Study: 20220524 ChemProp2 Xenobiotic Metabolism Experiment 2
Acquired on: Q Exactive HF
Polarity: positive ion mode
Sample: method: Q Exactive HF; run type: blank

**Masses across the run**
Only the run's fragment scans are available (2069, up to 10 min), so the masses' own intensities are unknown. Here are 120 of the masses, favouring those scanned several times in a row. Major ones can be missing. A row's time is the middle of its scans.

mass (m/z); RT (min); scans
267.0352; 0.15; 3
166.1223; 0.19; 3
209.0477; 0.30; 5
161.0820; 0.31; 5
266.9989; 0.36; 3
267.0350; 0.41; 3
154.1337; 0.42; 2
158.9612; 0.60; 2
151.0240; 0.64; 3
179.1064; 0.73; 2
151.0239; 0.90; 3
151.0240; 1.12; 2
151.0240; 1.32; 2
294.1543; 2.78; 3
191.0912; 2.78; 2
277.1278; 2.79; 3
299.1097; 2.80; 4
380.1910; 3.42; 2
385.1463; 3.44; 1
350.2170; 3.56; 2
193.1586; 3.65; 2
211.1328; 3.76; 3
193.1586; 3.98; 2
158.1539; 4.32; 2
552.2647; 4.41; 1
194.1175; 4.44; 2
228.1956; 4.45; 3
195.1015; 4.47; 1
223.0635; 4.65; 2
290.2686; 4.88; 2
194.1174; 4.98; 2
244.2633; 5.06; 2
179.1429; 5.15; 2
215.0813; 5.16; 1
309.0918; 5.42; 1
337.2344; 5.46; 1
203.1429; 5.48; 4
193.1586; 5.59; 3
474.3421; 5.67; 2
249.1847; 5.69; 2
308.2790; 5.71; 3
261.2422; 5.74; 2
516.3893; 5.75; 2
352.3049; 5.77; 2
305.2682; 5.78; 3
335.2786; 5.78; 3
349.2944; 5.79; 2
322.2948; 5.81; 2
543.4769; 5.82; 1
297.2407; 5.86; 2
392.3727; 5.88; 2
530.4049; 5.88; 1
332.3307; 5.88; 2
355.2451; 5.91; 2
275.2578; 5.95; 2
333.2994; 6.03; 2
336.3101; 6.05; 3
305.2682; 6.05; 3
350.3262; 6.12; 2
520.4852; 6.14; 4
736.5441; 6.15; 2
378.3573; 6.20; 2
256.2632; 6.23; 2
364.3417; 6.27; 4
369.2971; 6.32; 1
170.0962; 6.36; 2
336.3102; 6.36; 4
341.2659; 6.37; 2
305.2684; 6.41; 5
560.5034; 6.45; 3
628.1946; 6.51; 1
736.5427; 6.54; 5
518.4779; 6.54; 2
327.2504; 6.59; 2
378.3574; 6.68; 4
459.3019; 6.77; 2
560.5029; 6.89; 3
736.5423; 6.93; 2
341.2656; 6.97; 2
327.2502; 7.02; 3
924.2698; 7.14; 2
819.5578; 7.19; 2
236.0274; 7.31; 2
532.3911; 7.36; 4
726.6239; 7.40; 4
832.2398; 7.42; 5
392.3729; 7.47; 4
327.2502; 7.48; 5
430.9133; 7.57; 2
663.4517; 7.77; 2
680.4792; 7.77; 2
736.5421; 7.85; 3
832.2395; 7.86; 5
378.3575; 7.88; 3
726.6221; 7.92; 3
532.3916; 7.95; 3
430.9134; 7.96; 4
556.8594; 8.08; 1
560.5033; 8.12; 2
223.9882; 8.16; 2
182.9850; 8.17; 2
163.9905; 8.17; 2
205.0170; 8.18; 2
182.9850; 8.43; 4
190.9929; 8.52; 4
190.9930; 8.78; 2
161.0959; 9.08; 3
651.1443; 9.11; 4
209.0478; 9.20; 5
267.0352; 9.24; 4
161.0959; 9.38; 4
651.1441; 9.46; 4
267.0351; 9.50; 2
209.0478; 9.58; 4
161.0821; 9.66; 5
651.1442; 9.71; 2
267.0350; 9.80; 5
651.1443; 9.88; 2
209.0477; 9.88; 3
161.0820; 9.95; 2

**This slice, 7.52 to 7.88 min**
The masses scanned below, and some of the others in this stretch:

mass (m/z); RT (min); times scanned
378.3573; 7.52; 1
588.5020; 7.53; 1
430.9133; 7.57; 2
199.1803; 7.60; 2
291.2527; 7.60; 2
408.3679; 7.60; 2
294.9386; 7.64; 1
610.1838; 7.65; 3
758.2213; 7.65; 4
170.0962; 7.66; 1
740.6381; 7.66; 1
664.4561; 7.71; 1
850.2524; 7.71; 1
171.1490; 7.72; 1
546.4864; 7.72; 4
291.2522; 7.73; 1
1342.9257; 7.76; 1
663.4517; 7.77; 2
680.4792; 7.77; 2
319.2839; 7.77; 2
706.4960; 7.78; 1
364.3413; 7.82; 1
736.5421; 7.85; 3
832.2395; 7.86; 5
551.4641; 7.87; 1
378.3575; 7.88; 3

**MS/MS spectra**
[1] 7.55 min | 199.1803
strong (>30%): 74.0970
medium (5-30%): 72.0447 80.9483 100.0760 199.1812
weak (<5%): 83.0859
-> Fragment formulas: 100.0760 C5H10NO+, 74.0970 C4H12N+, 72.0447 C3H6NO+. Likely formula C11H22N2O ([M+H]+, ion C11H23N2O+). Estimated probability 0.96. Likely class: Organic carbonic acids and derivatives.
Candidates for C11H22N2O [M+H]+, with the chance of each:
3-cyclohexyl-1,1-diethylurea, CCN(CC)C(=O)NC1CCCCC1: 20%
none of these: 80%

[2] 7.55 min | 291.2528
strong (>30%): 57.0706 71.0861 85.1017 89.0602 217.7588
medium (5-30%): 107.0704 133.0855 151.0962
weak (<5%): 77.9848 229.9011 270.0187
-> Tentatively 2-[2-(2-decoxyethoxy)ethoxy]ethanol, CCCCCCCCCCOCCOCCOCCO or a related isomer (C16H34O4, [M+H]+). Estimated probability 0.52. Likely class: Organooxygen compounds.

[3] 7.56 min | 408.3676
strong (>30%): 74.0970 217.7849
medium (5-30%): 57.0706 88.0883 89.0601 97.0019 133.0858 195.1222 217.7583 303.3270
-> Best ion formula, uncertain: C22H50NO5+. The call may need more than this one scan. Estimated probability 0.59.

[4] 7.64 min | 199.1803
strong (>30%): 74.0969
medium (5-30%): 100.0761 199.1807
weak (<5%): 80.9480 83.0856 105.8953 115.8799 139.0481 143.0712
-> Assigned ions: 100.0761 C5H10NO+, 83.0856 C6H11+, 74.0969 C4H12N+. Likely formula C11H22N2O ([M+H]+, ion C11H23N2O+). Estimated probability 0.94. Likely class: Organic carbonic acids and derivatives.
Candidates for C11H22N2O [M+H]+, with the chance of each:
3-cyclohexyl-1,1-diethylurea, CCN(CC)C(=O)NC1CCCCC1: 20%
none of these: 80%

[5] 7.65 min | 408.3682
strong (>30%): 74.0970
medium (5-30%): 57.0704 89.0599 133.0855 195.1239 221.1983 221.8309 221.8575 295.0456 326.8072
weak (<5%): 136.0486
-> Best ion formula, uncertain: C22H50NO5+. The call may need more than this one scan. Estimated probability 0.75.

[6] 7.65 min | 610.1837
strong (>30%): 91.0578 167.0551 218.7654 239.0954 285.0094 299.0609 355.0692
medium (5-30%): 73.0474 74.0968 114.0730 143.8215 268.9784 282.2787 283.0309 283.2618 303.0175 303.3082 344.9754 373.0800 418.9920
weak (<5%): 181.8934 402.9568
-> Likely siloxane background ion. Estimated probability 0.95.

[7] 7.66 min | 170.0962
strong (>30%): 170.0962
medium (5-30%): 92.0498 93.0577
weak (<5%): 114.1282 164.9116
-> Ion formula C12H12N+; adduct and structure open. Estimated probability 1.00.

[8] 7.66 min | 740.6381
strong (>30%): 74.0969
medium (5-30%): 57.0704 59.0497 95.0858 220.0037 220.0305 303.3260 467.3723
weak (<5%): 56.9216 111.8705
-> Low-mass fragments fit 95.0858 C7H11+, 74.0969 C4H12N+, 59.0497 C3H7O+, 57.0704 C4H9+. Formula candidates: C44H86NO7+ 0.84. Top candidate: [M+H]+ of C44H85NO7.

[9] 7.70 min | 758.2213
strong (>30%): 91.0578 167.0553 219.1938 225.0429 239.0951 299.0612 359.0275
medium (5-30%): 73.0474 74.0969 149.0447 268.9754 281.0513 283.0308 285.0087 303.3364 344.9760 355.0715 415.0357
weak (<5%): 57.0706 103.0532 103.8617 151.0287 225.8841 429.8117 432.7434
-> Likely siloxane background ion. Estimated probability 0.95.

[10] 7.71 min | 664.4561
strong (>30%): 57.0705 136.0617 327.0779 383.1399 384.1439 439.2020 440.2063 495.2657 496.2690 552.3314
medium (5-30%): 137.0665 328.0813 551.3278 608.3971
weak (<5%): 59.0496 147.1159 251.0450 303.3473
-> Ion formula C42H64O4P+; adduct and structure open. What was isolated is the M+1 isotope of that ion.

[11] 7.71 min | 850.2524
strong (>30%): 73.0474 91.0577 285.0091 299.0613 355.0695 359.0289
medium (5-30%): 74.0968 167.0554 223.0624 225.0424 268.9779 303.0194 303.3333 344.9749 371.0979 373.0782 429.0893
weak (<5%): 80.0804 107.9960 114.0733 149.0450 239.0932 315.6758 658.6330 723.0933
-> Likely siloxane background ion. Estimated probability 0.95.

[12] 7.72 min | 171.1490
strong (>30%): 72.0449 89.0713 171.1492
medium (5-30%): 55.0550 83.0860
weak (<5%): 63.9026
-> Peaks explained: 89.0713 C3H9N2O+, 72.0449 C3H6NO+. Likely formula C9H18N2O ([M+H]+, ion C9H19N2O+). Estimated probability 0.91.
Candidates for C9H18N2O [M+H]+, with the chance of each:
3-Cyclohexyl-1,1-dimethylurea, CN(C)C(=O)NC1CCCCC1: 28%
none of these: 72%

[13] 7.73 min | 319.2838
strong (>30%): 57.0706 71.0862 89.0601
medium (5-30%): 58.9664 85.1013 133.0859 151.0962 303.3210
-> Fragment formulas: 85.1013 C6H13+, 71.0862 C5H11+, 57.0706 C4H9+. Level 2: Triethylene Glycol Monododecyl Ether | C18H38O4 | [M+H]+ | CCCCCCCCCCCCOCCOCCOCCO Chain, branch and double-bond positions are not determined.

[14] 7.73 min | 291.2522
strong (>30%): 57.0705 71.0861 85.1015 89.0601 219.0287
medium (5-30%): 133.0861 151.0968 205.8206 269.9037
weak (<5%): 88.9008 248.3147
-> Fragments: 85.1015 C6H13+, 71.0861 C5H11+, 57.0705 C4H9+. Tentatively 2-[2-(2-decoxyethoxy)ethoxy]ethanol, CCCCCCCCCCOCCOCCOCCO or a related isomer (C16H34O4, [M+H]+). Estimated probability 0.52. Likely class: Organooxygen compounds.
Candidates for C16H34O4 [M+H]+, with the chance of each:
2-[2-(2-decoxyethoxy)ethoxy]ethanol, CCCCCCCCCCOCCOCCOCCO: 41%
none of these: 59%

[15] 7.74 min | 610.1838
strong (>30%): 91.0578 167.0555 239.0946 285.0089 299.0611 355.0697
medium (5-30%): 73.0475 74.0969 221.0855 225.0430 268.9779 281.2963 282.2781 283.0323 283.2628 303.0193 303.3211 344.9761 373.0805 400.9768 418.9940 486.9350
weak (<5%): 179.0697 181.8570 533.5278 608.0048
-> Likely siloxane background ion. Estimated probability 0.95.

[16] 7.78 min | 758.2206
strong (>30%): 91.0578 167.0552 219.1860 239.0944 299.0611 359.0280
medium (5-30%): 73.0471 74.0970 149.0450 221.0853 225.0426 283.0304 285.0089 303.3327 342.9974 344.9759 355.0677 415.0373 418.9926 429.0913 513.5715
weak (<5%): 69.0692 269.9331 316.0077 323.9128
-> Likely siloxane background ion. Estimated probability 0.95.

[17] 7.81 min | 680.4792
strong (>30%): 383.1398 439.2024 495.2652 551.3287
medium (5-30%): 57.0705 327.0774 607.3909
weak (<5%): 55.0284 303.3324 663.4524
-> Likely Tris(2,4-di-tert-butylphenyl)phosphate, CC(C)(C)c1ccc(OP(=O)(Oc2ccc(C(C)(C)C)cc2C(C)(C)C)Oc2ccc(C(C)(C)C)cc2C(C)(C)C)c(C(C)(C)C)c1 (C42H63O4P, [M+NH4]+). Estimated probability 0.83.
Candidates for C42H63O4P [M+NH4]+, with the chance of each:
Tris(2,4-di-tert-butylphenyl)phosphate, CC(C)(C)c1ccc(OP(=O)(Oc2ccc(C(C)(C)C)cc2C(C)(C)C)Oc2ccc(C(C)(C)C)cc2C(C)(C)C)c(C(C)(C)C)c1: 83%
none of these: 17%

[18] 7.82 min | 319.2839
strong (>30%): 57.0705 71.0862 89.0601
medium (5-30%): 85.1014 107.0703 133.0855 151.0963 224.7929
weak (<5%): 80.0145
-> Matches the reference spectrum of Triethylene Glycol Monododecyl Ether. Formula C18H38O4, ion [M+H]+, structure O(CCCCCCCCCCCC)CCOCCOCCO. Branching and double-bond position are not determined by this spectrum.

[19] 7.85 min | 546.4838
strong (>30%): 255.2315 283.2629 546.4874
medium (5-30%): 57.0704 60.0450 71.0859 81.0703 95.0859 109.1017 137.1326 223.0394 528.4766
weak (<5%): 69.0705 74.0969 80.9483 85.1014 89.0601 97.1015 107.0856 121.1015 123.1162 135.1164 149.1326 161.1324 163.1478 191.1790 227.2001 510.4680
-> Low-mass fragments fit 109.1017 C8H13+, 95.0859 C7H11+, 81.0703 C6H9+, 60.0450 C2H6NO+, 57.0704 C4H9+. Formula candidates: C30H64N3O5+ 0.15.

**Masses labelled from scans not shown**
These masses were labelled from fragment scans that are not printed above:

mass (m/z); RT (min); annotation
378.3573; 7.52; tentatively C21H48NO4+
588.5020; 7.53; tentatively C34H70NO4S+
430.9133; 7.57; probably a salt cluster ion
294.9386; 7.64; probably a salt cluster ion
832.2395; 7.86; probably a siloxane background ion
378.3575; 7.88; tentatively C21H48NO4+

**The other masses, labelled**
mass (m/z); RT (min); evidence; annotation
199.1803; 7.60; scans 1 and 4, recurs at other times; probably C11H22N2O [M+H]+ (perhaps background, or a peak's tail)
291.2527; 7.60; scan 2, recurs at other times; tentatively 2-[2-(2-decoxyethoxy)ethoxy]ethanol or an isomer, C16H34O4 [M+H]+, usually a lab contaminant (perhaps background, or a peak's tail)
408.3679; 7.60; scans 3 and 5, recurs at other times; tentatively C22H50NO5+ (perhaps background, or a peak's tail)
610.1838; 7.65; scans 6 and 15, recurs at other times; probably a siloxane background ion (perhaps background, or a peak's tail)
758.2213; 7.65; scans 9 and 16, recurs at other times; probably a siloxane background ion (perhaps background, or a peak's tail)
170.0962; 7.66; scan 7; C12H12N+
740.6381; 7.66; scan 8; unknown
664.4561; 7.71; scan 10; perhaps an isotope peak of C42H64O4P+
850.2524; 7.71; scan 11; probably a siloxane background ion
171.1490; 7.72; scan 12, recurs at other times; probably C9H18N2O [M+H]+ (perhaps background, or a peak's tail)
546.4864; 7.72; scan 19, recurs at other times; unknown (perhaps background, or a peak's tail)
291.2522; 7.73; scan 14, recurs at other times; tentatively 2-[2-(2-decoxyethoxy)ethoxy]ethanol or an isomer, C16H34O4 [M+H]+, usually a lab contaminant (perhaps background, or a peak's tail)
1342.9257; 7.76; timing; probably [2M+NH4]+ of the molecule that gives 680.4792 (likely Tris(2,4-di-tert-butylphenyl)phosphate), usually a lab contaminant
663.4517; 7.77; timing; probably [M+H]+ of the molecule that gives 680.4792 (likely Tris(2,4-di-tert-butylphenyl)phosphate), usually a lab contaminant
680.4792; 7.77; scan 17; likely Tris(2,4-di-tert-butylphenyl)phosphate, C42H63O4P [M+NH4]+, usually a lab contaminant
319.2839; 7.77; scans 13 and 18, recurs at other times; putatively Triethylene Glycol Monododecyl Ether or an isomer, C18H38O4 [M+H]+, usually a lab contaminant (perhaps background, or a peak's tail)
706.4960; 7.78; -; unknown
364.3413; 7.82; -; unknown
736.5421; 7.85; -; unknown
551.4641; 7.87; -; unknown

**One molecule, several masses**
- At 7.77 min, 3 masses probably come from one molecule, likely Tris(2,4-di-tert-butylphenyl)phosphate (C42H63O4P), usually a lab contaminant: 680.4792 [M+NH4]+, 663.4517 [M+H]+ and 1342.9257 [2M+NH4]+.